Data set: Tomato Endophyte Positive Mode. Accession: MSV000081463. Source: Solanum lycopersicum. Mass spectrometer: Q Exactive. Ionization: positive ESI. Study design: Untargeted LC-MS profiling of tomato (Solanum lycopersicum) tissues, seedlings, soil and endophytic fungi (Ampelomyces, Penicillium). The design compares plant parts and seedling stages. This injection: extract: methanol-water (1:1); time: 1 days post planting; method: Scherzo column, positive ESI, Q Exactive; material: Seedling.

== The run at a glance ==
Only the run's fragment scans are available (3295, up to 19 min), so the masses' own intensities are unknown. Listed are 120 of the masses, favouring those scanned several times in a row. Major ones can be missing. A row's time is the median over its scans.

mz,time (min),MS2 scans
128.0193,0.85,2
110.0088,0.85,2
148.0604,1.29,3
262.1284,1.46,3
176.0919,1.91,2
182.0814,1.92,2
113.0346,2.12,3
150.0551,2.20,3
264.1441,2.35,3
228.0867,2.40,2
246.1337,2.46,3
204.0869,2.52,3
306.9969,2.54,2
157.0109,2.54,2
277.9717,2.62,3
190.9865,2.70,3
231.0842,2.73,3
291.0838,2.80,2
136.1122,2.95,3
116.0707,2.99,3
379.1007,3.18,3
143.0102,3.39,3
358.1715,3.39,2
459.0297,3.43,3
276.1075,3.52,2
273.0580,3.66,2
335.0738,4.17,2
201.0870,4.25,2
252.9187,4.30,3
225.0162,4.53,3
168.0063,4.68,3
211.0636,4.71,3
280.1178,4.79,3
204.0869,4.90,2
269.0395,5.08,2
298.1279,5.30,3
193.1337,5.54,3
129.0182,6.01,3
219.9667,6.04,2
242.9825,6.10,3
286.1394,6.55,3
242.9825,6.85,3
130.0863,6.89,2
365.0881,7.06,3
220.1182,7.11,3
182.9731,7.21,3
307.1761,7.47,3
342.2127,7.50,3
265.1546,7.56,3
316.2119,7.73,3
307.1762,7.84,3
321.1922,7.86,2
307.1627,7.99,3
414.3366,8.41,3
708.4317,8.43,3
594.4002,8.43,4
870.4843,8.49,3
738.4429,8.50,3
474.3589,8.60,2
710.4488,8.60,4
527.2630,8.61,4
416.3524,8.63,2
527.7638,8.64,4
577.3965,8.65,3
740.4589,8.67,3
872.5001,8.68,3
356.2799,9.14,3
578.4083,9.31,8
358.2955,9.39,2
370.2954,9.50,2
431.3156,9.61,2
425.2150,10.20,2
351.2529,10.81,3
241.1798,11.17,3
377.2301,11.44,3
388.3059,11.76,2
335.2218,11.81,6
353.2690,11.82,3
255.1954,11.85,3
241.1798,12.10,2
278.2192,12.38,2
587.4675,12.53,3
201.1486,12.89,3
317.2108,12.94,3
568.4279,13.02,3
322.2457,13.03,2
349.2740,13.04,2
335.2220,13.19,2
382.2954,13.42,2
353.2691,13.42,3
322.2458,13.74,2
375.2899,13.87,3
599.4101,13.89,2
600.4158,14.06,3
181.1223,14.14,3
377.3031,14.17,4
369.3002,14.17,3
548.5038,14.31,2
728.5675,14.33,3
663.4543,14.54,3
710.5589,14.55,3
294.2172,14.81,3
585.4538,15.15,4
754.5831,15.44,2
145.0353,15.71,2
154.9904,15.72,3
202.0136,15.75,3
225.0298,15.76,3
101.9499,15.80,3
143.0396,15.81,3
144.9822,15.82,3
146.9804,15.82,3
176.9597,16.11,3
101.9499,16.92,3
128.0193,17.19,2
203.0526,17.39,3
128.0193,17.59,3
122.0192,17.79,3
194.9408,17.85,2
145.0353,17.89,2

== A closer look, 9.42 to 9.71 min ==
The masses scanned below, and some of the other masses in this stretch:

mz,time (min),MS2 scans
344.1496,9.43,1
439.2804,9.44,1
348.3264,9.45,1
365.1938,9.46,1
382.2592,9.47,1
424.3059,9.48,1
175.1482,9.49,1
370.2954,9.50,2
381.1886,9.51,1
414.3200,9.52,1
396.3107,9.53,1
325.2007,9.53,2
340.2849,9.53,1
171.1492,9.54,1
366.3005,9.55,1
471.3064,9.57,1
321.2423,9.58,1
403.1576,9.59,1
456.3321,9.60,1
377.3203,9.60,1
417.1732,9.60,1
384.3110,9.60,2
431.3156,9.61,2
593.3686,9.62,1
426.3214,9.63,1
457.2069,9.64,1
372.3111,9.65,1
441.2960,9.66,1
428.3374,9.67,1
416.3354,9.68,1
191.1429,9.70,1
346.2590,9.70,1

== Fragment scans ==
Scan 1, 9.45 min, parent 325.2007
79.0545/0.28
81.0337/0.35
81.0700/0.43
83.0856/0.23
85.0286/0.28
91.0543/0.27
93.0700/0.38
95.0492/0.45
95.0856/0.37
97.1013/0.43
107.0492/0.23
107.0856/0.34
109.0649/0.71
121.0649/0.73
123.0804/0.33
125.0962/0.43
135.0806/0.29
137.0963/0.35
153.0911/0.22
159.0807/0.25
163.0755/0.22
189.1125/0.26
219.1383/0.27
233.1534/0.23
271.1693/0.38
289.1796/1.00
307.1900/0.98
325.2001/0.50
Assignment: Ion formula C18H29O5+; adduct and structure open.
Fragment ions: 79.0545: C6H7+ | 81.0337: C5H5O+ | 81.0700: C6H9+ | 83.0856: C6H11+ | 85.0286: C4H5O2+ | 91.0543: C7H7+ | 93.0700: C7H9+ | 95.0492: C6H7O+ | 95.0856: C7H11+ | 97.1013: C7H13+ | 107.0492: C7H7O+ | 107.0856: C8H11+ | 109.0649: C7H9O+ | 121.0649: C8H9O+ | 123.0804: C8H11O+ | 125.0962: C8H13O+ | 135.0806: C9H11O+ (C9H18O4 lost) | 137.0963: C9H13O+ (C9H16O4 lost) | 153.0911: C9H13O2+ (C9H16O3 lost) | 159.0807: C11H11O+ | 163.0755: C10H11O2+ (C8H18O3 lost) | 189.1125: C9H17O4+ (C9H12O lost) | 219.1383: C14H19O2+ (C4H10O3 lost) | 233.1534: C15H21O2+ (C3H8O3 lost) | 271.1693: C18H23O2+ (3 H2O lost) | 289.1796: C18H25O3+ (2 H2O lost) | 307.1900: C18H27O4+ (H2O lost) | 325.2001: precursor

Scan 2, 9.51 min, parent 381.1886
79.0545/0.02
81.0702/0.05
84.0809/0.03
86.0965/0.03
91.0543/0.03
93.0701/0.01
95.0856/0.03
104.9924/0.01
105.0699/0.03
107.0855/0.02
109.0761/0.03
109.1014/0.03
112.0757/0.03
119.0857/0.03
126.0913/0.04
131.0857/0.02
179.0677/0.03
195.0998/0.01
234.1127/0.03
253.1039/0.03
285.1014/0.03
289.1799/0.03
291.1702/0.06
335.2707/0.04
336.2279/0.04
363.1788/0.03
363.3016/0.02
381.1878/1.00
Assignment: Mass differences fit H2O to 363.1788. Fragments with one fitting formula: 131.0857 C10H11+, 119.0857 C9H11+, 112.0757 C6H10NO+, 109.1014 C8H13+, 109.0761 C6H9N2+, 107.0855 C8H11+, 105.0699 C8H9+, 95.0856 C7H11+, 93.0701 C7H9+, 91.0543 C7H7+, 86.0965 C5H12N+, 84.0809 C5H10N+, 81.0702 C6H9+, 79.0545 C6H7+. Possible markers: 91.0543 (benzyl or tropylium), 86.0965 (leucine or isoleucine immonium), 84.0809 (lysine or pipecolate immonium).

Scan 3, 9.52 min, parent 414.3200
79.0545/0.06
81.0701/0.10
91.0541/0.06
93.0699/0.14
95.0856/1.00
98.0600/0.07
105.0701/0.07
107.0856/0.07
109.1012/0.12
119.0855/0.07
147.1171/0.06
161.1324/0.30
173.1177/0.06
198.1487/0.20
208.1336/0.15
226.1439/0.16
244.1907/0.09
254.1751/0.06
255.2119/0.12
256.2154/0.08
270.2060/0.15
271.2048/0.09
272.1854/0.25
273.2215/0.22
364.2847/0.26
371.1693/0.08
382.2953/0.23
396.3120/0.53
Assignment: Mass differences fit CH4O to 382.2953. Candidate ion formulas, none certain: C23H44NO5+, score 0.87. Top candidate: [M+H]+ of C23H43NO5. If C23H44NO5+: peaks explained: 396.3120 C23H42NO4+, 382.2953 C22H40NO4+, 364.2847 C22H38NO3+, 272.1854 C14H26NO4+, 270.2060 C15H28NO3+, 254.1751 C14H24NO3+, 244.1907 C13H26NO3+, 226.1439 C12H20NO3+, 208.1336 C12H18NO2+, 198.1487 C11H20NO2+, 173.1177 C9H17O3+, 161.1324 C12H17+, 147.1171 C11H15+, 119.0855 C9H11+, 109.1012 C8H13+, 107.0856 C8H11+, 105.0701 C8H9+, 98.0600 C5H8NO+, 95.0856 C7H11+, 93.0699 C7H9+, 91.0541 C7H7+, 81.0701 C6H9+, 79.0545 C6H7+.

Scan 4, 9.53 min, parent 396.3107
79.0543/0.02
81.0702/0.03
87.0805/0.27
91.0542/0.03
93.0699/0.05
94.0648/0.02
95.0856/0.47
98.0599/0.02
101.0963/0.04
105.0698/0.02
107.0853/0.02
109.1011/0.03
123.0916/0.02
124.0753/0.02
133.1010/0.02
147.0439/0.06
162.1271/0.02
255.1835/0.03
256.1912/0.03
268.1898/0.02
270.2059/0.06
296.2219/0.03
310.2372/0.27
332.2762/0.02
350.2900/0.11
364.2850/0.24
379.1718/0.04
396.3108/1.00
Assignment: Ion formula probably C23H42NO4+.
Fragment ions: 79.0543: C6H7+ | 81.0702: C6H9+ | 87.0805: C5H11O+ | 91.0542: C7H7+ | 93.0699: C7H9+ | 95.0856: C7H11+ | 98.0599: C5H8NO+ | 101.0963: C6H13O+ | 105.0698: C8H9+ | 107.0853: C8H11+ | 109.1011: C8H13+ | 124.0753: C7H10NO+ | 133.1010: C10H13+ | 147.0439: C9H7O2+ | 162.1271: C11H16N+ | 256.1912: C14H26NO3+ (C9H16O lost) | 268.1898: C15H26NO3+ (C8H16O lost) | 270.2059: C15H28NO3+ (C8H14O lost) | 296.2219: C17H30NO3+ (C6H12O lost) | 310.2372: C18H32NO3+ (C5H10O lost) | 364.2850: C22H38NO3+ (CH4O lost) | 396.3108: precursor

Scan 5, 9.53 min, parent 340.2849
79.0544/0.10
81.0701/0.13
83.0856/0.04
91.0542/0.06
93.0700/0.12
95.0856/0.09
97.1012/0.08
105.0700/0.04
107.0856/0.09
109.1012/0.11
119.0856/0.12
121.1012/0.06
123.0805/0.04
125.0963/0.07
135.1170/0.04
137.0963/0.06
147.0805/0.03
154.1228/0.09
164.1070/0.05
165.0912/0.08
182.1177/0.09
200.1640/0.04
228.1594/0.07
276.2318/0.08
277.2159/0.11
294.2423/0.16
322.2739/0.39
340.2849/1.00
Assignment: Ion formula C20H38NO3+; adduct and structure open.
Fragment ions: 79.0544: C6H7+ | 81.0701: C6H9+ | 83.0856: C6H11+ | 91.0542: C7H7+ | 93.0700: C7H9+ | 95.0856: C7H11+ | 97.1012: C7H13+ | 105.0700: C8H9+ | 107.0856: C8H11+ | 109.1012: C8H13+ | 119.0856: C9H11+ | 121.1012: C9H13+ | 123.0805: C8H11O+ | 125.0963: C8H13O+ | 135.1170: C10H15+ | 137.0963: C9H13O+ | 147.0805: C10H11O+ | 154.1228: C9H16NO+ (C11H22O2 lost) | 164.1070: C10H14NO+ | 165.0912: C10H13O2+ | 182.1177: C10H16NO2+ (C10H22O lost) | 200.1640: C11H22NO2+ (C9H16O lost) | 228.1594: C12H22NO3+ (C8H16 lost) | 276.2318: C18H30NO+ | 277.2159: C18H29O2+ | 294.2423: C18H32NO2+ (C2H6O lost) | 322.2739: C20H36NO2+ (H2O lost) | 340.2849: precursor

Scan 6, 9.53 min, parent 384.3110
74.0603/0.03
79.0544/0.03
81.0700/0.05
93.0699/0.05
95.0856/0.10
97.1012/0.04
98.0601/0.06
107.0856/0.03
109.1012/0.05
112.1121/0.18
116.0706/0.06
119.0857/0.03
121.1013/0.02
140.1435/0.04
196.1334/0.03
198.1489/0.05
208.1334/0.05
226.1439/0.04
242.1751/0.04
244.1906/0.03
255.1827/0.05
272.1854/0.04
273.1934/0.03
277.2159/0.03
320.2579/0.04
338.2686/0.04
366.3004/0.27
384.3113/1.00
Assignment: Ion formula C22H42NO4+; adduct and structure open.
Fragment ions: 74.0603: C3H8NO+ | 79.0544: C6H7+ | 81.0700: C6H9+ | 93.0699: C7H9+ | 95.0856: C7H11+ | 97.1012: C7H13+ | 98.0601: C5H8NO+ | 107.0856: C8H11+ | 109.1012: C8H13+ | 112.1121: C7H14N+ | 116.0706: C5H10NO2+ | 119.0857: C9H11+ | 121.1013: C9H13+ | 140.1435: C9H18N+ | 196.1334: C11H18NO2+ (C11H24O2 lost) | 198.1489: C11H20NO2+ (C11H22O2 lost) | 208.1334: C12H18NO2+ | 226.1439: C12H20NO3+ (C10H22O lost) | 242.1751: C13H24NO3+ (C9H18O lost) | 244.1906: C13H26NO3+ (C9H16O lost) | 272.1854: C14H26NO4+ (C8H16 lost) | 320.2579: C20H34NO2+ | 338.2686: C20H36NO3+ (C2H6O lost) | 366.3004: C22H40NO3+ (H2O lost) | 384.3113: precursor

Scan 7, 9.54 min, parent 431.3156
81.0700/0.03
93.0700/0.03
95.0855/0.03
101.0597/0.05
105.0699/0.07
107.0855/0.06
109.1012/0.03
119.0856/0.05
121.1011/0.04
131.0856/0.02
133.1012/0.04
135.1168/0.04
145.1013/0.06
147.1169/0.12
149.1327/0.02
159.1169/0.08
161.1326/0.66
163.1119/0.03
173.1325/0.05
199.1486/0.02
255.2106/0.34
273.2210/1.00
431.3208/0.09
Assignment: Ion formula C27H43O4+; adduct and structure open. Likely class: Steroids and steroid derivatives.
Fragment ions: 101.0597: C5H9O2+ | 105.0699: C8H9+ | 107.0855: C8H11+ | 119.0856: C9H11+ | 121.1011: C9H13+ | 133.1012: C10H13+ | 135.1168: C10H15+ | 145.1013: C11H13+ | 147.1169: C11H15+ | 159.1169: C12H15+ | 161.1326: C12H17+ | 173.1325: C13H17+ | 255.2106: C19H27+ (C8H16O4 lost) | 273.2210: C19H29O+ (C8H14O3 lost) | 431.3208: precursor

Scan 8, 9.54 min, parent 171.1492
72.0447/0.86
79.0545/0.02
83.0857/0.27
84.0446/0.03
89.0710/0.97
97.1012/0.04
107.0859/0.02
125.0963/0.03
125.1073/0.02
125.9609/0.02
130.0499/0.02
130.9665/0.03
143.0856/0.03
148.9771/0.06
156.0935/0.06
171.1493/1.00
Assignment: Likely formula C9H18N2O ([M+H]+, ion C9H19N2O+).
Structure candidates for C9H18N2O [M+H]+, most likely first: 3-Cyclohexyl-1,1-dimethylurea, CN(C)C(=O)NC1CCCCC1, p=14% | none of these, p=86%
Fragment ions: 72.0447: C3H6NO+ (C6H13N lost) | 83.0857: C6H11+ (C3H8N2O lost) | 89.0710: C3H9N2O+ (C6H10 lost) | 97.1012: C7H13+ (C2H6N2O lost) | 171.1493: precursor

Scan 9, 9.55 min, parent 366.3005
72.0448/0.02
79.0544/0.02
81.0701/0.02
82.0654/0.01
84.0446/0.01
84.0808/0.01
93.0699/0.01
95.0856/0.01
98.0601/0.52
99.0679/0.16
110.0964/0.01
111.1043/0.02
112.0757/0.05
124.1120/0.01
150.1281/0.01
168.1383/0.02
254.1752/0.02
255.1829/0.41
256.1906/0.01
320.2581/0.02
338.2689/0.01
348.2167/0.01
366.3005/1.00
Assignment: Ion formula probably C22H40NO3+.
Fragment ions: 81.0701: C6H9+ | 98.0601: C5H8NO+ | 112.0757: C6H10NO+ | 366.3005: precursor

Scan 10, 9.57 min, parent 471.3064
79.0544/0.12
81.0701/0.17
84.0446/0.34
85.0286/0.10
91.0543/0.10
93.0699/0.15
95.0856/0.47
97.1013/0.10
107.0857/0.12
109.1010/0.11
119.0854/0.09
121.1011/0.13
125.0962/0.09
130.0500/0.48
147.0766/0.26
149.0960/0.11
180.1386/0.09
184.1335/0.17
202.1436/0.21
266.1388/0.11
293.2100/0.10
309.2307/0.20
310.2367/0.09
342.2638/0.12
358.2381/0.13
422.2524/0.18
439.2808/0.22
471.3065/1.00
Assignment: Ion formula probably C24H43N2O7+.
Fragment ions: 79.0544: C6H7+ | 81.0701: C6H9+ | 84.0446: C4H6NO+ | 85.0286: C4H5O2+ | 91.0543: C7H7+ | 93.0699: C7H9+ | 95.0856: C7H11+ | 97.1013: C7H13+ | 107.0857: C8H11+ | 109.1010: C8H13+ | 119.0854: C9H11+ | 121.1011: C9H13+ | 125.0962: C8H13O+ | 130.0500: C5H8NO3+ | 147.0766: C5H11N2O3+ | 149.0960: C10H13O+ | 180.1386: C11H18NO+ | 184.1335: C10H18NO2+ | 202.1436: C10H20NO3+ | 266.1388: C14H20NO4+ | 293.2100: C18H29O3+ (C6H14N2O4 lost) | 309.2307: C18H31NO3+• | 342.2638: C19H36NO4+ (C5H7NO3 lost) | 358.2381: C22H32NO3+ | 422.2524: C23H36NO6+ | 439.2808: C23H39N2O6+ (CH4O lost) | 471.3065: precursor

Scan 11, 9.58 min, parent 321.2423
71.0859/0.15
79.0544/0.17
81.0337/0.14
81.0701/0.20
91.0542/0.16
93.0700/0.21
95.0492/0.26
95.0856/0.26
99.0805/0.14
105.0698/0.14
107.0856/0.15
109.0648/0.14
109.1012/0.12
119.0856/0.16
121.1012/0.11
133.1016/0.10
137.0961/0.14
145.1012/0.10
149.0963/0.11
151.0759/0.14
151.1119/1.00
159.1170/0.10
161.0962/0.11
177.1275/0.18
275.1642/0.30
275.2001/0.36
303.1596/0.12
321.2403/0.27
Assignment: Likely formula C20H32O3 ([M+H]+, ion C20H33O3+).
Fragment ions: 71.0859: C5H11+ | 79.0544: C6H7+ | 81.0337: C5H5O+ | 81.0701: C6H9+ | 91.0542: C7H7+ | 93.0700: C7H9+ | 95.0492: C6H7O+ | 95.0856: C7H11+ | 99.0805: C6H11O+ | 105.0698: C8H9+ | 107.0856: C8H11+ | 109.0648: C7H9O+ | 109.1012: C8H13+ | 119.0856: C9H11+ | 121.1012: C9H13+ | 133.1016: C10H13+ (C10H20O3 lost) | 137.0961: C9H13O+ (C11H20O2 lost) | 145.1012: C11H13+ (C9H20O3 lost) | 149.0963: C10H13O+ (C10H20O2 lost) | 151.0759: C9H11O2+ (C11H22O lost) | 151.1119: C10H15O+ (C10H18O2 lost) | 159.1170: C12H15+ (C8H18O3 lost) | 161.0962: C11H13O+ (C9H20O2 lost) | 177.1275: C12H17O+ (C8H16O2 lost) | 275.2001: C18H27O2+ (C2H6O lost) | 321.2403: precursor

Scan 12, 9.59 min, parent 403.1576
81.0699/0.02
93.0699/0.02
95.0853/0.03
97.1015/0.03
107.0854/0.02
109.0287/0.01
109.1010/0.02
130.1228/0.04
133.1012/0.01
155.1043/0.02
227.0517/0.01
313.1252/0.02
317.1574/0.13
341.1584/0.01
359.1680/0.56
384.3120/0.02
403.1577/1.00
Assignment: Likely formula C16H28O10 ([M+Na]+, ion C16H28NaO10+).
Fragment ions: 95.0853: C7H11+ | 97.1015: C7H13+ | 317.1574: C13H26NaO7+ (C3H2O3 lost) | 359.1680: C15H28NaO8+ (CO2 lost) | 403.1577: precursor

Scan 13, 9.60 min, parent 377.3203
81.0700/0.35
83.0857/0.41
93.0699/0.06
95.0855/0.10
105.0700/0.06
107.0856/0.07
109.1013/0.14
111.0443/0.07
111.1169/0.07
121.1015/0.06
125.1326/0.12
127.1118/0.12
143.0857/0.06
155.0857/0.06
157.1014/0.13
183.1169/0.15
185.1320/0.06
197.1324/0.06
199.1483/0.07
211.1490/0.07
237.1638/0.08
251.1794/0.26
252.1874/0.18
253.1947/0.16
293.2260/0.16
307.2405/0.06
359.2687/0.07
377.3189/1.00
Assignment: Ion formula C28H41+; adduct and structure open.
Structure candidates, most likely first: CC(C)C(C)C=CC(C)C1CCC2C3=CC=C4C=CCCC4(C)C3=CCC21C as [M+H]+, p=10% | 1alpha-hydroxyvitamin D2, C=C1C(=CC=C2CCCC3(C)C2CCC3C(C)C=CC(C)C(C)C)CC(O)CC1O as [M+H-2H2O]+, p=3% | none of these, p=87%
Fragment ions: 81.0700: C6H9+ | 83.0857: C6H11+ | 93.0699: C7H9+ | 95.0855: C7H11+ | 105.0700: C8H9+ | 107.0856: C8H11+ | 109.1013: C8H13+ | 111.1169: C8H15+ | 121.1015: C9H13+ | 125.1326: C9H17+ | 143.0857: C11H11+ | 155.0857: C12H11+ | 157.1014: C12H13+ | 183.1169: C14H15+ (C14H26 lost) | 185.1320: C14H17+ (C14H24 lost) | 197.1324: C15H17+ (C13H24 lost) | 199.1483: C15H19+ (C13H22 lost) | 211.1490: C16H19+ (C12H22 lost) | 237.1638: C18H21+ (C10H20 lost) | 251.1794: C19H23+ (C9H18 lost) | 252.1874: C19H24+• | 253.1947: C19H25+ (C9H16 lost) | 293.2260: C22H29+ (C6H12 lost) | 377.3189: precursor

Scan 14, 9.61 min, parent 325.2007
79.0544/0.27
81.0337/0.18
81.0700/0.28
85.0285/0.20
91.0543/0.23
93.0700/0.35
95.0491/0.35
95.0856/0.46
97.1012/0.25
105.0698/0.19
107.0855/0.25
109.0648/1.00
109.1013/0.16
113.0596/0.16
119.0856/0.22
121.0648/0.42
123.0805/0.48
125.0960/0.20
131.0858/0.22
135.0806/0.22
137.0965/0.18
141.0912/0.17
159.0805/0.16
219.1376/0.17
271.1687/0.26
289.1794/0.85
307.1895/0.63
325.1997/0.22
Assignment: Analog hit: FA 18:2;O3 | [M+H-2H2O]+ | delta +31.9898 | +O2. Ion formula C18H29O5+. The formula is firmer than the structure.
Fragment ions: 79.0544: C6H7+ | 81.0700: C6H9+ | 91.0543: C7H7+ | 93.0700: C7H9+ | 95.0491: C6H7O+ | 95.0856: C7H11+ | 97.1012: C7H13+ | 105.0698: C8H9+ | 107.0855: C8H11+ | 109.0648: C7H9O+ | 109.1013: C8H13+ | 113.0596: C6H9O2+ | 119.0856: C9H11+ | 121.0648: C8H9O+ | 123.0805: C8H11O+ | 125.0960: C8H13O+ | 131.0858: C10H11+ (C8H18O5 lost) | 135.0806: C9H11O+ (C9H18O4 lost) | 137.0965: C9H13O+ (C9H16O4 lost) | 141.0912: C8H13O2+ (C10H16O3 lost) | 271.1687: C18H23O2+ (3 H2O lost) | 289.1794: C18H25O3+ (2 H2O lost) | 307.1895: C18H27O4+ (H2O lost) | 325.1997: precursor

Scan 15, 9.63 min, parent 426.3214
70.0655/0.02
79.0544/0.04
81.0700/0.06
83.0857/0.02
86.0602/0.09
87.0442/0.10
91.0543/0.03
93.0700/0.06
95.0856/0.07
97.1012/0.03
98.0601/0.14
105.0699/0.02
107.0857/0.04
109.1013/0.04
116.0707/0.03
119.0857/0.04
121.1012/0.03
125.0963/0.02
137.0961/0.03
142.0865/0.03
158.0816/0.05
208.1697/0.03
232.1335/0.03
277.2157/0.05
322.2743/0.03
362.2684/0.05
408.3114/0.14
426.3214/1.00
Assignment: Ion formula C24H44NO5+; adduct and structure open.
Fragment ions: 70.0655: C4H8N+ | 79.0544: C6H7+ | 81.0700: C6H9+ | 83.0857: C6H11+ | 86.0602: C4H8NO+ | 87.0442: C4H7O2+ | 91.0543: C7H7+ | 93.0700: C7H9+ | 95.0856: C7H11+ | 97.1012: C7H13+ | 98.0601: C5H8NO+ | 105.0699: C8H9+ | 107.0857: C8H11+ | 109.1013: C8H13+ | 116.0707: C5H10NO2+ | 119.0857: C9H11+ | 121.1012: C9H13+ | 125.0963: C8H13O+ | 137.0961: C9H13O+ | 142.0865: C7H12NO2+ | 158.0816: C7H12NO3+ | 208.1697: C13H22NO+ | 232.1335: C14H18NO2+ | 277.2157: C18H29O2+ (C6H15NO3 lost) | 322.2743: C20H36NO2+ (C4H8O3 lost) | 362.2684: C22H36NO3+ | 408.3114: C24H42NO4+ (H2O lost) | 426.3214: precursor

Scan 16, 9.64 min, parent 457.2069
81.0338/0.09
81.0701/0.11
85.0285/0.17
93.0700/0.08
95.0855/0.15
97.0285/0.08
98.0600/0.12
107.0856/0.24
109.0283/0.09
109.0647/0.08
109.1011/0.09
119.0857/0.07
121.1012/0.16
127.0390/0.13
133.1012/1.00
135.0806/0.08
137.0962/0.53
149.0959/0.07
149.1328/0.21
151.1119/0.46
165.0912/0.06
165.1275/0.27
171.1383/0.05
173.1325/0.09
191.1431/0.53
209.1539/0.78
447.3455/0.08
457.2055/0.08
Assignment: Likely formula C22H32O10 ([M+H]+, ion C22H33O10+). Likely class: Fatty Acyls.
Structure candidates for C22H32O10 [M+H]+, most likely first: CC1=CC(=O)CC(C)(C)C1C=CC(C)OC1OC(COC(=O)CC(=O)O)C(O)C(O)C1O (in silico), p=19% | none of these, p=81%
Fragment ions: 81.0338: C5H5O+ | 81.0701: C6H9+ | 85.0285: C4H5O2+ | 93.0700: C7H9+ | 95.0855: C7H11+ | 97.0285: C5H5O2+ | 107.0856: C8H11+ | 109.0283: C6H5O2+ | 109.0647: C7H9O+ | 109.1011: C8H13+ | 119.0857: C9H11+ | 121.1012: C9H13+ | 127.0390: C6H7O3+ | 133.1012: C10H13+ | 135.0806: C9H11O+ | 137.0962: C9H13O+ | 149.0959: C10H13O+ | 149.1328: C11H17+ | 151.1119: C10H15O+ | 165.0912: C10H13O2+ | 165.1275: C11H17O+ | 171.1383: C10H19O2+ | 173.1325: C13H17+ | 191.1431: C13H19O+ | 209.1539: C13H21O2+ | 457.2055: precursor

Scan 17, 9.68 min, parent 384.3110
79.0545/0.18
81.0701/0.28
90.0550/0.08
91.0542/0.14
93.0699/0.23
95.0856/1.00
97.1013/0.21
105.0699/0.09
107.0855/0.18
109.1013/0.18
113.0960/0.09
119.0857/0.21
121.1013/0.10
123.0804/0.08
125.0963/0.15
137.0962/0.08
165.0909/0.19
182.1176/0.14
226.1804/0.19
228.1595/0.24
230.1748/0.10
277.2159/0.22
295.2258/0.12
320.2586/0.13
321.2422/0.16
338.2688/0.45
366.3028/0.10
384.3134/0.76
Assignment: Ion formula C22H42NO4+; adduct and structure open.
Fragment ions: 79.0545: C6H7+ | 81.0701: C6H9+ | 90.0550: C3H8NO2+ | 91.0542: C7H7+ | 93.0699: C7H9+ | 95.0856: C7H11+ | 97.1013: C7H13+ | 105.0699: C8H9+ | 107.0855: C8H11+ | 109.1013: C8H13+ | 113.0960: C7H13O+ | 119.0857: C9H11+ | 121.1013: C9H13+ | 123.0804: C8H11O+ | 125.0963: C8H13O+ | 137.0962: C9H13O+ | 165.0909: C10H13O2+ | 182.1176: C10H16NO2+ | 226.1804: C13H24NO2+ (C9H18O2 lost) | 228.1595: C12H22NO3+ (C10H20O lost) | 230.1748: C12H24NO3+ (C10H18O lost) | 295.2258: C18H31O3+ (C4H11NO lost) | 320.2586: C20H34NO2+ | 321.2422: C20H33O3+ | 338.2688: C20H36NO3+ (C2H6O lost) | 384.3134: precursor

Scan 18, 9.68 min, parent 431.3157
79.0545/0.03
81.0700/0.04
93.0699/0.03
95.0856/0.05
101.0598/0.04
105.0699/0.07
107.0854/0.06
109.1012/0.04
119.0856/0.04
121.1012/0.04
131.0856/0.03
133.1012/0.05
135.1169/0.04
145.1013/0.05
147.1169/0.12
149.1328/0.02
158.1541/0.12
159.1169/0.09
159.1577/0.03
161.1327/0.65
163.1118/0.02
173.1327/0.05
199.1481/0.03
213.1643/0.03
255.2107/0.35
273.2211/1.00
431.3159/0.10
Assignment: Likely formula C27H42O4 ([M+H]+, ion C27H43O4+).
Fragment ions: 81.0700: C6H9+ | 95.0856: C7H11+ | 101.0598: C5H9O2+ | 105.0699: C8H9+ | 107.0854: C8H11+ | 119.0856: C9H11+ | 121.1012: C9H13+ | 133.1012: C10H13+ | 135.1169: C10H15+ | 145.1013: C11H13+ | 147.1169: C11H15+ | 159.1169: C12H15+ | 161.1327: C12H17+ | 173.1327: C13H17+ | 255.2107: C19H27+ (C8H16O4 lost) | 273.2211: C19H29O+ (C8H14O3 lost) | 431.3159: precursor

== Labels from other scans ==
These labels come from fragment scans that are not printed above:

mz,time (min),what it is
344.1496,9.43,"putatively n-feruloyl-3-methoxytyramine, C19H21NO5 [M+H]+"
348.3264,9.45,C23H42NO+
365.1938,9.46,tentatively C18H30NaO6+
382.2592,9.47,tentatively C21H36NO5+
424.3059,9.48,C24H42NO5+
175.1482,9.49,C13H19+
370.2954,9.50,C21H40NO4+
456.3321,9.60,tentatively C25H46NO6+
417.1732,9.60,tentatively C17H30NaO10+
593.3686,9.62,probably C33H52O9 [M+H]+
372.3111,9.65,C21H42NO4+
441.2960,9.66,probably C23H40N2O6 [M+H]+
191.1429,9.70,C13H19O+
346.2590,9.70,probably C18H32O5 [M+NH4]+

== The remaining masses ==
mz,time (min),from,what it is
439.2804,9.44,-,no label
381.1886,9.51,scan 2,no label
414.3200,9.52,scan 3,no label
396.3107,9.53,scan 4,tentatively C23H42NO4+
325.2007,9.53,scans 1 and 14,C18H29O5+
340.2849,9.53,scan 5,C20H38NO3+
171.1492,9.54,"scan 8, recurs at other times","probably C9H18N2O [M+H]+ (perhaps background, or a peak's tail)"
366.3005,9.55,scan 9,tentatively C22H40NO3+
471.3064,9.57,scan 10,tentatively C24H43N2O7+
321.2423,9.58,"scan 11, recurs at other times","probably C20H32O3 [M+H]+ (perhaps background, or a peak's tail)"
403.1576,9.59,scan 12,probably C16H28O10 [M+Na]+
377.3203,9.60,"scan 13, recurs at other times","C28H41+ (perhaps background, or a peak's tail)"
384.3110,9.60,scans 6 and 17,C22H42NO4+
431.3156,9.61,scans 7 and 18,probably C27H42O4 [M+H]+
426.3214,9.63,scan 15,C24H44NO5+
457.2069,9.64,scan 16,probably C22H32O10 [M+H]+
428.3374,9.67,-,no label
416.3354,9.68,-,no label